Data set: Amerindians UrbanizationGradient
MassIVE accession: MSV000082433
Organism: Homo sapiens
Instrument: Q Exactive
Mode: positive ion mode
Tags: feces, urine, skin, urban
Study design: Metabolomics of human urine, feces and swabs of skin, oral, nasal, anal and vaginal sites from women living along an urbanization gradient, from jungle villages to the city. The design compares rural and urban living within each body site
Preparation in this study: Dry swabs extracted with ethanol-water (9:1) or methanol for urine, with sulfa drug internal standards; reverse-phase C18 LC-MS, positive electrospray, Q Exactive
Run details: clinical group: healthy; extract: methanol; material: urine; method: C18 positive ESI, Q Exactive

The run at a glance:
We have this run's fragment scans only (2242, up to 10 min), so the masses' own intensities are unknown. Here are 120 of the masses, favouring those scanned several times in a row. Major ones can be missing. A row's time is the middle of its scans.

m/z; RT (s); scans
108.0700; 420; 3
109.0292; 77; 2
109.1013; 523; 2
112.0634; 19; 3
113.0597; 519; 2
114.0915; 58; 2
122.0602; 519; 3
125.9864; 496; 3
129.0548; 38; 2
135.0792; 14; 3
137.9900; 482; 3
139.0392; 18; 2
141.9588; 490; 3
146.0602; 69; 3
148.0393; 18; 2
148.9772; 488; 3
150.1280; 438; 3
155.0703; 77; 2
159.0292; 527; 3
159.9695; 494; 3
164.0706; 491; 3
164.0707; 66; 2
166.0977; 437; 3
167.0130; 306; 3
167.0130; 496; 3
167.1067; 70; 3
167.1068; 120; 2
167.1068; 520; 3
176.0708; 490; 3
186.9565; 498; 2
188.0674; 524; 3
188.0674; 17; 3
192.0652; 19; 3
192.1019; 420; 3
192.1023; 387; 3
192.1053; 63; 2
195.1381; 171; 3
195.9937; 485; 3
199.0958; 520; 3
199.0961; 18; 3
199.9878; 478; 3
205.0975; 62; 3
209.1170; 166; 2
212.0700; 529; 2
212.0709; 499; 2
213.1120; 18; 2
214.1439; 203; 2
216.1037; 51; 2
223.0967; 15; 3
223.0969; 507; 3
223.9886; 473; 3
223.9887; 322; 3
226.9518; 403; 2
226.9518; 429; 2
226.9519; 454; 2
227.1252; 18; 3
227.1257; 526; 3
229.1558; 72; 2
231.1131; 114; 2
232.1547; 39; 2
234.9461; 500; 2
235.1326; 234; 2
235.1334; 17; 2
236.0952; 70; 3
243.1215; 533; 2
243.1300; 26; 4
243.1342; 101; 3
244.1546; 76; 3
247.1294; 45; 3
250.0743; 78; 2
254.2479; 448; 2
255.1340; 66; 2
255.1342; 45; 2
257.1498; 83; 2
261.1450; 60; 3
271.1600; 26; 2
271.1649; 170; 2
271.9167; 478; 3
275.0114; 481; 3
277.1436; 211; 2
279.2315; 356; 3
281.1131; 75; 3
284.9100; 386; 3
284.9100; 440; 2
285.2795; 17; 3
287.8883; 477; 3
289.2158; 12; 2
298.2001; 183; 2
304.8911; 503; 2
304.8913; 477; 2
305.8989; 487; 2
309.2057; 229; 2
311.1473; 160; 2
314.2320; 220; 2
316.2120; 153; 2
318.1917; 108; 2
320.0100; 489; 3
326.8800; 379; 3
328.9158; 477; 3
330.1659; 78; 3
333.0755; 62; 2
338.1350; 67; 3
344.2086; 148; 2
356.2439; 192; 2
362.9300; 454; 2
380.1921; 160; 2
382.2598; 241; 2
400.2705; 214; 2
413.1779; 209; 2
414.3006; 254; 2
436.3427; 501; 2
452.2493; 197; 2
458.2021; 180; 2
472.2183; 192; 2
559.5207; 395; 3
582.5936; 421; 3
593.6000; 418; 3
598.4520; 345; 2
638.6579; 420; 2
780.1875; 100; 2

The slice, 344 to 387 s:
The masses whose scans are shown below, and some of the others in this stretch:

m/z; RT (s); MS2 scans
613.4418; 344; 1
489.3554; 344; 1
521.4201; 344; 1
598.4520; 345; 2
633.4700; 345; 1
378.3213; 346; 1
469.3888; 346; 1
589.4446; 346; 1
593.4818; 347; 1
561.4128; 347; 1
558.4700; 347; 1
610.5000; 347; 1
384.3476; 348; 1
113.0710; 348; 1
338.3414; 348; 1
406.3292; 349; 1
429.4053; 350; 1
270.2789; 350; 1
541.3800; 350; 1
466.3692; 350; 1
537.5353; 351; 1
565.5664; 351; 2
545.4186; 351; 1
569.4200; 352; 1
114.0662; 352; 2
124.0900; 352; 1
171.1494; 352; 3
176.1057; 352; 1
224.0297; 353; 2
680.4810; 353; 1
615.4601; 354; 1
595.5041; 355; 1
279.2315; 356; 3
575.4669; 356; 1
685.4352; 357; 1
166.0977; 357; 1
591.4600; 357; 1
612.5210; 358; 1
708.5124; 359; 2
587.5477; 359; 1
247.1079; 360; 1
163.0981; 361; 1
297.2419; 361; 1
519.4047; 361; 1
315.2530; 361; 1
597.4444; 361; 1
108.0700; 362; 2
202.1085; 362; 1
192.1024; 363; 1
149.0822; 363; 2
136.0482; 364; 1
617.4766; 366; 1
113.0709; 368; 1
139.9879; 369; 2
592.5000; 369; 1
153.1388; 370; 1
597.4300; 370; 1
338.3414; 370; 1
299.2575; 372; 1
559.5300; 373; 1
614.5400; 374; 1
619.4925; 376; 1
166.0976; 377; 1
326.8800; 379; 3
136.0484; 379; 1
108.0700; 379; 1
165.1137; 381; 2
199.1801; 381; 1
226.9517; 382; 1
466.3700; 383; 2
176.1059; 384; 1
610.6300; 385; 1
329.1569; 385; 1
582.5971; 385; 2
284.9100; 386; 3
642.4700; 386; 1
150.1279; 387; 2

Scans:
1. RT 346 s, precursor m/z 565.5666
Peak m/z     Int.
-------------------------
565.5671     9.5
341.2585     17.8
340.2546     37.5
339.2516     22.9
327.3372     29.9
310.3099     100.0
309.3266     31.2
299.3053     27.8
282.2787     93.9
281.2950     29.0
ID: Likely N-[2-(hexadecanoylamino)ethyl]octadecanamide, CCCCCCCCCCCCCCCCCC(=O)NCCNC(=O)CCCCCCCCCCCCCCC or a close isomer (C36H72N2O2, [M+H]+). (p = 0.72).
Peaks: 281.2950 C18H37N2+; 282.2787 C18H36NO+; 299.3053 C18H39N2O+; 309.3266 C20H41N2+; 310.3099 C20H40NO+; 327.3372 C20H43N2O+; 565.5671 C36H73N2O2+ (precursor)

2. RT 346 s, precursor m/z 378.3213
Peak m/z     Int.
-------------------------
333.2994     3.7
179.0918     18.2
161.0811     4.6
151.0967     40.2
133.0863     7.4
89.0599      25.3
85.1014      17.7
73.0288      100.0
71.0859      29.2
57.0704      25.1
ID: Likely formula C20H40O5 ([M+NH4]+, ion C20H44NO5+). (p = 0.97).
Ranked candidates for C20H40O5 [M+NH4]+: CCCCCCCCCCCCCOCCOCCOCCOC=O (in silico), p=17%; other, p=83%
Peaks: 57.0704 C4H9+; 71.0859 C5H11+; 73.0288 C3H5O2+; 85.1014 C6H13+; 151.0967 C6H15O4+; 161.0811 C7H13O4+; 179.0918 C7H15O5+

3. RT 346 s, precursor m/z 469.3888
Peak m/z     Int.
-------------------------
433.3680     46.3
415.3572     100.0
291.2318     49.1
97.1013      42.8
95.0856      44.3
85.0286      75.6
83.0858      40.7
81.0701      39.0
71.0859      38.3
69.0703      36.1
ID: Mass differences fit 2 H2O to 433.3680, 3 H2O to 415.3572. Formula candidates: C28H53O5+ 0.81. Top candidate: [M+H]+ of C28H52O5. Assuming C28H53O5+: assigned ions: 433.3680 C28H49O3+, 415.3572 C28H47O2+, 97.1013 C7H13+, 95.0856 C7H11+, 85.0286 C4H5O2+, 83.0858 C6H11+, 81.0701 C6H9+, 71.0859 C5H11+, 69.0703 C5H9+. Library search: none.

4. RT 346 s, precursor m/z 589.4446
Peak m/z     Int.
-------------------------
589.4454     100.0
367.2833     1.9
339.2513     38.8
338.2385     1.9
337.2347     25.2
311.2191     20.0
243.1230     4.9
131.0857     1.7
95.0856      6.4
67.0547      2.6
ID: Best ion formula, uncertain: C34H62NaO6+. (p = 0.57).
Ranked candidates for C34H62O6 [M+Na]+: murisolinone, CCCCCCCCCCCC(O)C1CCC(C(O)CCCCCCCCCCC2CC(CC(C)=O)C(=O)O2)O1, p=11%; other, p=89%
Peaks: 67.0547 C5H7+; 95.0856 C7H11+; 131.0857 C10H11+; 243.1230 C12H19O5+; 311.2191 C16H32NaO4+; 337.2347 C18H34NaO4+; 589.4454 C34H62NaO6+ (precursor)

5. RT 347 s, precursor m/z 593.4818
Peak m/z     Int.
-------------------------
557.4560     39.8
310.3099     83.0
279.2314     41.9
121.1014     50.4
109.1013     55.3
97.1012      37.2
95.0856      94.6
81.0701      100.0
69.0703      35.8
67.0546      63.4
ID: Best ion formula, uncertain: C36H65O6+. (p = 0.50).
Peaks: 67.0546 C5H7+; 69.0703 C5H9+; 81.0701 C6H9+; 95.0856 C7H11+; 97.1012 C7H13+; 109.1013 C8H13+; 121.1014 C9H13+; 279.2314 C18H31O2+; 557.4560 C36H61O4+ (2 H2O lost)

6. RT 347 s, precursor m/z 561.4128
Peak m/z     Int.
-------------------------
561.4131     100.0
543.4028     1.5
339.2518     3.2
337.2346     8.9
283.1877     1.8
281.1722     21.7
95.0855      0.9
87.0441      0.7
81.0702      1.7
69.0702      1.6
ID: Small ions: 81.0702 C6H9+, 69.0702 C5H9+. Formula candidates: C29H57N2O8+ 0.42. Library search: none.

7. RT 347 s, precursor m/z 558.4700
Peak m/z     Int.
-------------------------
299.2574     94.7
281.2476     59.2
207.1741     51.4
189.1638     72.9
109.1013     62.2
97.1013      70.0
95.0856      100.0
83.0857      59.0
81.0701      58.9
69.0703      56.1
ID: Likely formula C32H60O6 ([M+NH4]+, ion C32H64NO6+). (p = 0.92). Class: Fatty Acyls.
Peaks: 69.0703 C5H9+; 81.0701 C6H9+; 83.0857 C6H11+; 95.0856 C7H11+; 97.1013 C7H13+; 109.1013 C8H13+; 189.1638 C14H21+; 207.1741 C14H23O+; 281.2476 C18H33O2+; 299.2574 C18H35O3+

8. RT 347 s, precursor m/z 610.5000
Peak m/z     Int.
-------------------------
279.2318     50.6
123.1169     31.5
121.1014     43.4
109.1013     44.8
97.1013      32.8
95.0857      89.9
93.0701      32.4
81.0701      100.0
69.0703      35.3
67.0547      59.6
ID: A weak lead: FA 36:4;O4, C36H64O6, [M+NH4]+. (p = 0.52).
Peaks: 67.0547 C5H7+; 69.0703 C5H9+; 81.0701 C6H9+; 93.0701 C7H9+; 95.0857 C7H11+; 97.1013 C7H13+; 109.1013 C8H13+; 121.1014 C9H13+; 123.1169 C9H15+; 279.2318 C18H31O2+

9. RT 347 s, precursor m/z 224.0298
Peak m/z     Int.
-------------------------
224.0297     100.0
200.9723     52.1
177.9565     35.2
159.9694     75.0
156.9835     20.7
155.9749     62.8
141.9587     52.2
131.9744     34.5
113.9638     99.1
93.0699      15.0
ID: Reads as inorganic or metal-containing ion. (p = 0.80)

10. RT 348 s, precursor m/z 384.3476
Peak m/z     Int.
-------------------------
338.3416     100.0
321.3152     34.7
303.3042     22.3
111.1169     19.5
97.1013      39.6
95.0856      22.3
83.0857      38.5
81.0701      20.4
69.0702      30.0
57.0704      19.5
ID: Likely formula C23H45NO3 ([M+H]+, ion C23H46NO3+). (p = 0.96).
Ranked candidates for C23H45NO3 [M+H]+: 23-amino-23-oxotricosanoic acid, NC(=O)CCCCCCCCCCCCCCCCCCCCCC(=O)O, p=14%; other, p=86%
Peaks: 57.0704 C4H9+; 69.0702 C5H9+; 81.0701 C6H9+; 83.0857 C6H11+; 95.0856 C7H11+; 97.1013 C7H13+; 111.1169 C8H15+; 303.3042 C22H39+; 321.3152 C22H41O+ (CH5NO2 lost); 338.3416 C22H44NO+ (CH2O2 lost)

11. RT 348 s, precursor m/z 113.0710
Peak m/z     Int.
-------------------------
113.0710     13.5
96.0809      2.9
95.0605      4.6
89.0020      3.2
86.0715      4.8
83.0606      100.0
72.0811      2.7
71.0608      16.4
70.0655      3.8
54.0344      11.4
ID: Likely formula C5H8N2O ([M+H]+, ion C5H9N2O+). (p = 0.76).
Peaks: 54.0344 C3H4N+ (C2H5NO lost); 71.0608 C3H7N2+ (C2H2O lost); 83.0606 C4H7N2+ (CH2O lost); 95.0605 C5H7N2+ (H2O lost); 113.0710 C5H9N2O+ (precursor)

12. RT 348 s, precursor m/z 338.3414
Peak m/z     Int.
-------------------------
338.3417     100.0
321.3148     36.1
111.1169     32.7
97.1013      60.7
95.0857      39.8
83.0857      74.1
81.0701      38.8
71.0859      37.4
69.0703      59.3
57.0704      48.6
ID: The ion is C22H44NO+. (p = 1.00). Class: Fatty Acyls.
Peaks: 57.0704 C4H9+; 69.0703 C5H9+; 71.0859 C5H11+; 81.0701 C6H9+; 83.0857 C6H11+; 95.0857 C7H11+; 97.1013 C7H13+; 111.1169 C8H15+; 321.3148 C22H41O+ (NH3 lost); 338.3417 C22H44NO+ (precursor)

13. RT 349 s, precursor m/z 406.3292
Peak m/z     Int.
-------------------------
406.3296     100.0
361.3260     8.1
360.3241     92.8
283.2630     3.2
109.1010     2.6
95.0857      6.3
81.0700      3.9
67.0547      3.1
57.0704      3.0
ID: Elutes with scan 10, and the two masses fit one molecule, C23H45NO3, as [M+H]+ there and [M+Na]+ here. The ion is then C23H45NNaO3+.
Ranked candidates for C23H45NO3 [M+Na]+: Serinolamide A, CCCCCCCCCCCCCC=CCCC(=O)N(C)C(CO)COC, p=23%; 11-(dodecanoylamino)undecanoic acid, CCCCCCCCCCCC(=O)NCCCCCCCCCCC(=O)O, p=3%; other, p=74%
Peaks: 81.0700 C6H9+; 95.0857 C7H11+; 360.3241 C22H43NNaO+ (CH2O2 lost); 406.3296 C23H45NNaO3+ (precursor)

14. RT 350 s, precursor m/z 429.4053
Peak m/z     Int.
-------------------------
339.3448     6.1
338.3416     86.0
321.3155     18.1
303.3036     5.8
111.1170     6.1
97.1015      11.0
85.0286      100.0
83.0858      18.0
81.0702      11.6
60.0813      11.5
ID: The ion is C25H53N2O3+. A better scan would help confirm this. (p = 0.95).
Peaks: 60.0813 C3H10N+; 81.0702 C6H9+; 83.0858 C6H11+; 85.0286 C4H5O2+; 97.1015 C7H13+; 111.1170 C8H15+; 303.3036 C22H39+; 321.3155 C22H41O+; 338.3416 C22H44NO+ (C3H9NO2 lost)

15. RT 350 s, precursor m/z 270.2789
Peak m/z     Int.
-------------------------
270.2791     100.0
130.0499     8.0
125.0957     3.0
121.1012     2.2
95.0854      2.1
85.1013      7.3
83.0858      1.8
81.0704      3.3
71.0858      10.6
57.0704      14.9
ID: Best ion formula, uncertain: C17H36NO+. (p = 0.78).
Peaks: 57.0704 C4H9+; 71.0858 C5H11+; 81.0704 C6H9+; 83.0858 C6H11+; 85.1013 C6H13+; 95.0854 C7H11+; 121.1012 C9H13+; 125.0957 C8H13O+; 270.2791 C17H36NO+ (precursor)

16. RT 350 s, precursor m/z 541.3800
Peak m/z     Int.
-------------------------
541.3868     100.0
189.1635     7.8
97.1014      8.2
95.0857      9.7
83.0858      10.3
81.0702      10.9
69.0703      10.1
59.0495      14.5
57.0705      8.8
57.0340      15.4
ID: Small ions: 97.1014 C7H13+, 95.0857 C7H11+, 83.0858 C6H11+, 81.0702 C6H9+, 69.0703 C5H9+, 59.0495 C3H7O+, 57.0705 C4H9+, 57.0340 C3H5O+. No formula scored well. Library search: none.

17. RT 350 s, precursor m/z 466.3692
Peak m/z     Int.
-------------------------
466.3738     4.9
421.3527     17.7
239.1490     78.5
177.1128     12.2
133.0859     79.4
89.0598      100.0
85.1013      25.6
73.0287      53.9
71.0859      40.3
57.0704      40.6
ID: Small ions: 89.0598 C4H9O2+, 85.1013 C6H13+, 73.0287 C3H5O2+, 71.0859 C5H11+, 57.0704 C4H9+. No formula scored well. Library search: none.

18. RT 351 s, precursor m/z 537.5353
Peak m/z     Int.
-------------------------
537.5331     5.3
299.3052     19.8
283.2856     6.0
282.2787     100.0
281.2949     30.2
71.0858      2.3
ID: Likely N-[2-(hexadecanoylamino)ethyl]hexadecanamide, CCCCCCCCCCCCCCCC(=O)NCCNC(=O)CCCCCCCCCCCCCCC or a close isomer (C34H68N2O2, [M+H]+). (p = 0.72). Class: Fatty Acyls.
Peaks: 281.2949 C18H37N2+; 282.2787 C18H36NO+; 299.3052 C18H39N2O+; 537.5331 C34H69N2O2+ (precursor)

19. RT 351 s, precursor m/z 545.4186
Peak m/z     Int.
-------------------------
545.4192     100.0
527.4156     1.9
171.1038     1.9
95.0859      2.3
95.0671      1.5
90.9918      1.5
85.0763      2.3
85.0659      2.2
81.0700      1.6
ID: Best ion formula, uncertain: C34H57O5+. A better scan would help confirm this.

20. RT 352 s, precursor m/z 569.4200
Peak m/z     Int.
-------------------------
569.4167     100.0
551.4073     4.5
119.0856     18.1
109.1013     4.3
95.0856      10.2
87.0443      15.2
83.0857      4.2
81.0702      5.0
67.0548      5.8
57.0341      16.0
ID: Best ion formula, uncertain: C36H57O5+. (p = 0.77).
Peaks: 57.0341 C3H5O+; 67.0548 C5H7+; 81.0702 C6H9+; 83.0857 C6H11+; 87.0443 C4H7O2+; 95.0856 C7H11+; 109.1013 C8H13+; 119.0856 C9H11+; 551.4073 C36H55O4+ (H2O lost); 569.4167 C36H57O5+ (precursor)

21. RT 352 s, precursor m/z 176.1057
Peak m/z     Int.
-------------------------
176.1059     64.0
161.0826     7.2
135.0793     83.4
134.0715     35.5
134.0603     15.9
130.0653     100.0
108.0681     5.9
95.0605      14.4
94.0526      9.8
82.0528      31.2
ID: Best ion formula, uncertain: C9H15NNaO+. Another ion of the same compound would help confirm this.

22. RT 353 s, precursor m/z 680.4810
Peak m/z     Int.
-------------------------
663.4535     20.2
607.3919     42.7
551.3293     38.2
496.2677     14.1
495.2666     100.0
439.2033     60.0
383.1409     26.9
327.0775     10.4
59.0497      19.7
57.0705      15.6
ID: Likely Tris(2,4-di-tert-butylphenyl)phosphate, CC(C)(C)c1ccc(OP(=O)(Oc2ccc(C(C)(C)C)cc2C(C)(C)C)Oc2ccc(C(C)(C)C)cc2C(C)(C)C)c(C(C)(C)C)c1 (C42H63O4P, [M+NH4]+). (p = 0.85). Class: Organic phosphoric acids and derivatives.
Ranked candidates for C42H63O4P [M+NH4]+: Tris(2,4-di-tert-butylphenyl)phosphate, CC(C)(C)c1ccc(OP(=O)(Oc2ccc(C(C)(C)C)cc2C(C)(C)C)Oc2ccc(C(C)(C)C)cc2C(C)(C)C)c(C(C)(C)C)c1, p=85%; other, p=15%
Peaks: 57.0705 C4H9+ from *C(C)(C)C; 59.0497 C3H7O+; 327.0775 C18H16O4P+; 383.1409 C22H24O4P+; 439.2033 C26H32O4P+; 495.2666 C30H40O4P+; 551.3293 C34H48O4P+; 607.3919 C38H56O4P+ (C4H11N lost); 663.4535 C42H64O4P+ (NH3 lost)

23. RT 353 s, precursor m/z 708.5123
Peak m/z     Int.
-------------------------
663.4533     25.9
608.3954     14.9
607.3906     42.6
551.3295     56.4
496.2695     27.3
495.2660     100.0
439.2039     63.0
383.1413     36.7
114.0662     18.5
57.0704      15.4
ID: Mass differences fit C2H7N to 663.4533. Small ions: 57.0704 C4H9+. No formula scored well. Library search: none.

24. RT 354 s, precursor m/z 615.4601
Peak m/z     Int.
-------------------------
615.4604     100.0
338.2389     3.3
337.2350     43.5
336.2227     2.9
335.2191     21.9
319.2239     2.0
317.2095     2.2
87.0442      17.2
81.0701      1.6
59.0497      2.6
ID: Likely formula C36H64O6 ([M+Na]+, ion C36H64NaO6+). Another ion of the same compound would help confirm this. (p = 0.77).
Peaks: 59.0497 C3H7O+; 87.0442 C4H7O2+; 317.2095 C18H30NaO3+; 319.2239 C18H32NaO3+; 335.2191 C18H32NaO4+; 337.2350 C18H34NaO4+; 615.4604 C36H64NaO6+ (precursor)

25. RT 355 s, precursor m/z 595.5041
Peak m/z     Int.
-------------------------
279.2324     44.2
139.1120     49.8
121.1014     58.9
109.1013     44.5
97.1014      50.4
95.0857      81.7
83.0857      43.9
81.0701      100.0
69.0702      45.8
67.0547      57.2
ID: Small ions: 121.1014 C9H13+, 109.1013 C8H13+, 97.1014 C7H13+, 95.0857 C7H11+, 83.0857 C6H11+, 81.0701 C6H9+, 69.0702 C5H9+, 67.0547 C5H7+. No formula scored well. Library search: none.

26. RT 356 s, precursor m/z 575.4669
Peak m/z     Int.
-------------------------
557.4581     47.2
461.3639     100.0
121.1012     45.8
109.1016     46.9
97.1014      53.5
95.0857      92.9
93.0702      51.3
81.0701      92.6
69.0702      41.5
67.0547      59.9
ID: Best ion formula, uncertain: C36H63O5+.
Peaks: 67.0547 C5H7+; 69.0702 C5H9+; 81.0701 C6H9+; 93.0702 C7H9+; 95.0857 C7H11+; 97.1014 C7H13+; 109.1016 C8H13+; 121.1012 C9H13+; 461.3639 C29H49O4+; 557.4581 C36H61O4+ (H2O lost)

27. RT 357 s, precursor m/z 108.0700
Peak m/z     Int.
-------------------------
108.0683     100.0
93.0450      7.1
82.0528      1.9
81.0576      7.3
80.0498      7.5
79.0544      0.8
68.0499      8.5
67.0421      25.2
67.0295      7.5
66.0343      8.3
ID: Small ions: 93.0450 C5H5N2+, 80.0498 C5H6N+, 68.0499 C4H6N+, 67.0295 C3H3N2+, 66.0343 C4H4N+. No formula scored well. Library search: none.

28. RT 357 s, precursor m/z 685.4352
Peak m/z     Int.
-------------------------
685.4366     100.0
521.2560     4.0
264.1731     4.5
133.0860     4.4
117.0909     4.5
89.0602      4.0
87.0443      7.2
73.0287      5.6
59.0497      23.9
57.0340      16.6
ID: Elutes with scan 22, and the two masses fit one molecule, C42H63O4P, as [M+NH4]+ there and [M+Na]+ here. The ion is then C42H63NaO4P+.

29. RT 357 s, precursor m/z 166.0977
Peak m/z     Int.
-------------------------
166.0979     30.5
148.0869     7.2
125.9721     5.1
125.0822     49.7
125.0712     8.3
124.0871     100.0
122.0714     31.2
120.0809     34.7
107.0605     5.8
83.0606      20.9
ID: Likely formula C8H11N3O ([M+H]+, ion C8H12N3O+). (p = 0.86).
Ranked candidates for C8H11N3O [M+H]+: N-(2,5-dimethylpyrimidin-4-yl)acetamide, CC(=O)Nc1nc(C)ncc1C (in silico), p=9%; CC(=O)Nc1cnc(C)nc1C (in silico), p=4%; CC(=O)Nc1nc(C)cnc1C (in silico), p=4%; other, p=83%
Peaks: 83.0606 C4H7N2+ (C4H5NO lost); 107.0605 C6H7N2+ (C2H5NO lost); 122.0714 C6H8N3+ (C2H4O lost); 124.0871 C6H10N3+ (C2H2O lost); 125.0712 C6H9N2O+ (C2H3N lost); 148.0869 C8H10N3+ (H2O lost); 166.0979 C8H12N3O+ (precursor)

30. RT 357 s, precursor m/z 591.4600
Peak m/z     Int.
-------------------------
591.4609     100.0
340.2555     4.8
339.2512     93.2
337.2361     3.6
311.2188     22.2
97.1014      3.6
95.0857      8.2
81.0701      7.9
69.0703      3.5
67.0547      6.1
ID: Best ion formula, uncertain: C36H63O6+. A better scan would help confirm this.

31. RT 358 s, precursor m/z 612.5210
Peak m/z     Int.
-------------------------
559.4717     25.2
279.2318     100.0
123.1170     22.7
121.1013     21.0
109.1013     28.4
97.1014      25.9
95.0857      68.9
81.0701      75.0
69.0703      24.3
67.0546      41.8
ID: Probably FA 36:3;O4, C36H66O6, as [M+NH4]+. (p = 0.82).
Peaks: 67.0546 C5H7+; 69.0703 C5H9+; 81.0701 C6H9+; 95.0857 C7H11+; 97.1014 C7H13+; 109.1013 C8H13+; 121.1013 C9H13+; 123.1170 C9H15+; 279.2318 C18H31O2+; 559.4717 C36H63O4+ (2 H2O + NH3 lost)

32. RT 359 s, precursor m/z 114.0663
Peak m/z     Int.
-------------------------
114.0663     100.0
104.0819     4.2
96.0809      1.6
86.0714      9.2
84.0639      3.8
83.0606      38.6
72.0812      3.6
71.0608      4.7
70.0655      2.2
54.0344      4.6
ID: Likely formula C4H7N3O ([M+H]+, ion C4H8N3O+).

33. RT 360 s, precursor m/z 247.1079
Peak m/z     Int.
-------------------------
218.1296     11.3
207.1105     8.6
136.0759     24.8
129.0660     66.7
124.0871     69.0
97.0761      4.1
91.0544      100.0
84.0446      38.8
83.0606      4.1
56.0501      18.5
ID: Likely Antineoplaston A10, O=C1CCC(NC(=O)Cc2ccccc2)C(=O)N1 (C13H14N2O3, [M+H]+). (p = 0.79). Class: Carboxylic acids and derivatives.
Ranked candidates: Antineoplaston A10, O=C1CCC(NC(=O)Cc2ccccc2)C(=O)N1 as [M+H]+, p=79%; Phenylacetylglutamine, NC(=O)CCC(NC(=O)Cc1ccccc1)C(=O)O as [M+H-H2O]+, p=14%; other, p=7%
Peaks: 56.0501 C3H6N+; 83.0606 C4H7N2+; 84.0446 C4H6NO+; 91.0544 C7H7+ benzyl/tropylium; 97.0761 C5H9N2+; 129.0660 C5H9N2O2+ from *NC1CCC(=O)NC1=O; 136.0759 C8H10NO+ from *NC(=O)Cc1ccccc1

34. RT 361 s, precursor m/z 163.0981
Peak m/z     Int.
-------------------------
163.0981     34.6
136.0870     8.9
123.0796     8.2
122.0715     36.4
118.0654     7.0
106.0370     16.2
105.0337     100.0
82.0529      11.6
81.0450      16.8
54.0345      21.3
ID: The ion is C8H11N4+.

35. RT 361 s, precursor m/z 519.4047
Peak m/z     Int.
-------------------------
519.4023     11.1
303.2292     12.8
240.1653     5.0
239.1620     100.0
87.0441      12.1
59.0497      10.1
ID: Best ion formula, uncertain: C32H55O5+. A better scan would help confirm this.

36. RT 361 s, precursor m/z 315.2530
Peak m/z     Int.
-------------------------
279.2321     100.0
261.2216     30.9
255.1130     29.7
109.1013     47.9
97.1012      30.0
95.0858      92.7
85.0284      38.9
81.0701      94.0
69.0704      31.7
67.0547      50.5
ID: A weak lead: FA 18:1;O2, C18H34O4, [M+H]+. (p = 0.53).
Peaks: 67.0547 C5H7+; 69.0704 C5H9+; 81.0701 C6H9+; 85.0284 C4H5O2+; 95.0858 C7H11+; 97.1012 C7H13+; 109.1013 C8H13+; 261.2216 C18H29O+ (3 H2O lost); 279.2321 C18H31O2+ (2 H2O lost)

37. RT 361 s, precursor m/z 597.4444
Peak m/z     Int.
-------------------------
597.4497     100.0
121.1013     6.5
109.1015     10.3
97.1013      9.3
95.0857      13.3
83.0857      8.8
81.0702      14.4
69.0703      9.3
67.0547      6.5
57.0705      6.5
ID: Small ions: 121.1013 C9H13+, 109.1015 C8H13+, 97.1013 C7H13+, 95.0857 C7H11+, 83.0857 C6H11+, 81.0702 C6H9+, 69.0703 C5H9+, 67.0547 C5H7+, 57.0705 C4H9+. No formula scored well. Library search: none.

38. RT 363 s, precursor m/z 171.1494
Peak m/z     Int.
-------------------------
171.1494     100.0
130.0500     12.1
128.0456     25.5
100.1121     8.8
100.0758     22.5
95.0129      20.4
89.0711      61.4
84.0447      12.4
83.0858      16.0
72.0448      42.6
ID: [M+H]+ of C9H18N2O; a weak lead is 3-Cyclohexyl-1,1-dimethylurea, CN(C)C(=O)NC1CCCCC1 or something close to it. (p = 0.57).
Ranked candidates for C9H18N2O [M+H]+: 3-Cyclohexyl-1,1-dimethylurea, CN(C)C(=O)NC1CCCCC1, p=45%; other, p=55%
Peaks: 72.0448 C3H6NO+ (C6H13N lost); 83.0858 C6H11+ (C3H8N2O lost); 84.0447 C4H6NO+ (C5H13N lost); 89.0711 C3H9N2O+ (C6H10 lost); 100.0758 C5H10NO+ (C4H9N lost); 100.1121 C6H14N+ (C3H5NO lost); 171.1494 C9H19N2O+ (precursor)

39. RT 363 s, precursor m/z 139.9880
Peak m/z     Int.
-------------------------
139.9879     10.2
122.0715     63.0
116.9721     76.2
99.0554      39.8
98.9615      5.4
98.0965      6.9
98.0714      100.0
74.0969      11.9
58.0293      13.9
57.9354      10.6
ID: No formula scored well. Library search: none.

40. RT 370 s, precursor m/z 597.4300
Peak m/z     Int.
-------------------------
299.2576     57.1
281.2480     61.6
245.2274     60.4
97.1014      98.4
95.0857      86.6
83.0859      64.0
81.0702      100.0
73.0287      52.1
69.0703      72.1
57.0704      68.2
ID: Small ions: 97.1014 C7H13+, 95.0857 C7H11+, 83.0859 C6H11+, 81.0702 C6H9+, 73.0287 C3H5O2+, 69.0703 C5H9+, 57.0704 C4H9+. No formula scored well. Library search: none.

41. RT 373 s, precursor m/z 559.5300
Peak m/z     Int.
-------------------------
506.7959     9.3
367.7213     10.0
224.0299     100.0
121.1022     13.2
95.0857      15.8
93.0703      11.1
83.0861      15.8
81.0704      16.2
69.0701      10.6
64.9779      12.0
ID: Small ions: 121.1022 C9H13+, 95.0857 C7H11+, 93.0703 C7H9+, 83.0861 C6H11+, 81.0704 C6H9+, 69.0701 C5H9+. No formula scored well. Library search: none.

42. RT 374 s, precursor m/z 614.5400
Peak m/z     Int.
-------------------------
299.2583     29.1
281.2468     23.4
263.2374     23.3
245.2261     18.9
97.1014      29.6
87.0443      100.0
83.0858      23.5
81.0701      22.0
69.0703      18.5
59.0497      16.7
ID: A weak lead: FA 36:2;O4, C36H68O6, [M+NH4]+. (p = 0.60).
Peaks: 59.0497 C3H7O+; 69.0703 C5H9+; 81.0701 C6H9+; 83.0858 C6H11+; 87.0443 C4H7O2+; 97.1014 C7H13+; 245.2261 C18H29+; 263.2374 C18H31O+; 281.2468 C18H33O2+; 299.2583 C18H35O3+

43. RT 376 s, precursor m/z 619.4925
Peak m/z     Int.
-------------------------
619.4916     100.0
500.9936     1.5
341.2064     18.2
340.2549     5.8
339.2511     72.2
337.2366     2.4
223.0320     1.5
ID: Elutes with scan 42, and the two masses fit one molecule, C36H68O6, as [M+NH4]+ there and [M+Na]+ here. That would make the ion C36H68NaO6+.
Peaks: 339.2511 C18H36NaO4+; 619.4916 C36H68NaO6+ (precursor)

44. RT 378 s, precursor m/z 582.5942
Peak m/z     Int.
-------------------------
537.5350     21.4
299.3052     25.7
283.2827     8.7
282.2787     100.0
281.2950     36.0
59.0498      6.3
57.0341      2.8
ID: [M+NH4]+ of C36H72N2O2; a weak lead is N-[2-(hexadecanoylamino)ethyl]octadecanamide, CCCCCCCCCCCCCCCCCC(=O)NCCNC(=O)CCCCCCCCCCCCCCC or something close to it. (p = 0.64).
Peaks: 59.0498 C3H7O+; 281.2950 C18H37N2+; 282.2787 C18H36NO+; 299.3052 C18H39N2O+; 537.5350 C34H69N2O2+ (C2H7N lost)

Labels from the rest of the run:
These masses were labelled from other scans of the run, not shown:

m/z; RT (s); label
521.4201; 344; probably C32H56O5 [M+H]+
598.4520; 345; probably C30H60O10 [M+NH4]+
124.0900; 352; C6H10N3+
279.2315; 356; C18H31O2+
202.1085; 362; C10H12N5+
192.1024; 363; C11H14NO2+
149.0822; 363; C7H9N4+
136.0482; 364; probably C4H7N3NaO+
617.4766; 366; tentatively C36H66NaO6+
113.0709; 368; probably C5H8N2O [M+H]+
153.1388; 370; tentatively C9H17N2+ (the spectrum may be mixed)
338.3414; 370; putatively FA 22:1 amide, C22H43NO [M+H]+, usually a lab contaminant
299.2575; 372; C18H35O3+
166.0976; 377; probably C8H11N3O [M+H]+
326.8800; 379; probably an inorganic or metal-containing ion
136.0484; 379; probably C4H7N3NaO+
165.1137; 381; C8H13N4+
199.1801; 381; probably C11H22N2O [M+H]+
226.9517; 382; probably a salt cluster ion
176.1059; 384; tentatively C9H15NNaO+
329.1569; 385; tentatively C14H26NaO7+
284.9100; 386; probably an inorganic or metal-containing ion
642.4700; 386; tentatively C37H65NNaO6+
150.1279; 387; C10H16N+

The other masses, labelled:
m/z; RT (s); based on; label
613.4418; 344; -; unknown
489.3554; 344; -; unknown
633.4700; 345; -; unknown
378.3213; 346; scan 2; probably C20H40O5 [M+NH4]+
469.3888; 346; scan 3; unknown
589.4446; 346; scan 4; tentatively C34H62NaO6+
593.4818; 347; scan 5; tentatively C36H65O6+
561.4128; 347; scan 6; unknown
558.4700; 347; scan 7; probably C32H60O6 [M+NH4]+
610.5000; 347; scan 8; tentatively FA 36:4;O4, C36H64O6 [M+NH4]+
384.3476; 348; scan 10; probably C23H45NO3 [M+H]+
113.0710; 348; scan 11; probably C5H8N2O [M+H]+
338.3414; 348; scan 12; C22H44NO+
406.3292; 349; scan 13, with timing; probably [M+Na]+ of the molecule that gives 384.3476 (C23H45NO3)
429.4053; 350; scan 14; probably C25H53N2O3+
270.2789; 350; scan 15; tentatively C17H36NO+
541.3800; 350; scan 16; unknown
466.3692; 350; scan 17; unknown
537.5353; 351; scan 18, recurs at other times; likely N-[2-(hexadecanoylamino)ethyl]hexadecanamide or an isomer, C34H68N2O2 [M+H]+, usually a lab contaminant (perhaps background, or a peak's tail)
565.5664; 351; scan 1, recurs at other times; likely N-[2-(hexadecanoylamino)ethyl]octadecanamide or an isomer, C36H72N2O2 [M+H]+, usually a lab contaminant (perhaps background, or a peak's tail)
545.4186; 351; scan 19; tentatively C34H57O5+
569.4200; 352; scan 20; tentatively C36H57O5+
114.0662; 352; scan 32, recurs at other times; probably C4H7N3O [M+H]+ (perhaps background, or a peak's tail)
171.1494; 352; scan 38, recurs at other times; tentatively 3-Cyclohexyl-1,1-dimethylurea or an isomer, C9H18N2O [M+H]+ (perhaps background, or a peak's tail)
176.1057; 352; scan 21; tentatively C9H15NNaO+
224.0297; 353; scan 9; probably an inorganic or metal-containing ion
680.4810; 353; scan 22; likely Tris(2,4-di-tert-butylphenyl)phosphate, C42H63O4P [M+NH4]+, usually a lab contaminant
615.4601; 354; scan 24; probably C36H64O6 [M+Na]+
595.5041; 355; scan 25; unknown
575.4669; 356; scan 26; tentatively C36H63O5+
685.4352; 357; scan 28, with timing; probably [M+Na]+ of the molecule that gives 680.4810 (likely Tris(2,4-di-tert-butylphenyl)phosphate), usually a lab contaminant
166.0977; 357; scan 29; probably C8H11N3O [M+H]+
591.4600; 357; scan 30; tentatively C36H63O6+
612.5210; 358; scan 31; likely FA 36:3;O4, C36H66O6 [M+NH4]+
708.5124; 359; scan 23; unknown
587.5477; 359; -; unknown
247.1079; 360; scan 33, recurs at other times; likely Antineoplaston A10, C13H14N2O3 [M+H]+ (perhaps background, or a peak's tail)
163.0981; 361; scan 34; probably C8H11N4+
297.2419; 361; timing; probably [M+H-H2O]+ of the molecule that gives 315.2530 (tentatively FA 18:1;O2)
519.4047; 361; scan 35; tentatively C32H55O5+
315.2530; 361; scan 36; tentatively FA 18:1;O2, C18H34O4 [M+H]+
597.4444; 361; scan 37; unknown
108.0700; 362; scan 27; unknown
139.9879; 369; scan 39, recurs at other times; unknown (perhaps background, or a peak's tail)
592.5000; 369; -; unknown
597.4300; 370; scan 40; unknown
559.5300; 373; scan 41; unknown
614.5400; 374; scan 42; tentatively FA 36:2;O4, C36H68O6 [M+NH4]+
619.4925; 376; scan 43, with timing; probably [M+Na]+ of the molecule that gives 614.5400 (tentatively FA 36:2;O4)
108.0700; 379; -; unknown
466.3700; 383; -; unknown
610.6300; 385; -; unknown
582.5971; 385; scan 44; tentatively N-[2-(hexadecanoylamino)ethyl]octadecanamide or an isomer, C36H72N2O2 [M+NH4]+, usually a lab contaminant

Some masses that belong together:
- At 348 s, 2 masses probably come from one molecule, C23H45NO3: 384.3476 [M+H]+ and 406.3292 [M+Na]+.
- At 353 s, 2 masses probably come from one molecule, likely Tris(2,4-di-tert-butylphenyl)phosphate (C42H63O4P), usually a lab contaminant: 680.4810 [M+NH4]+ and 685.4352 [M+Na]+.
- At 361 s, 2 masses probably come from one molecule, tentatively FA 18:1;O2 (C18H34O4): 315.2530 [M+H]+ and 297.2419 [M+H-H2O]+.
- At 374 s, 2 masses probably come from one molecule, tentatively FA 36:2;O4 (C36H68O6): 614.5400 [M+NH4]+ and 619.4925 [M+Na]+.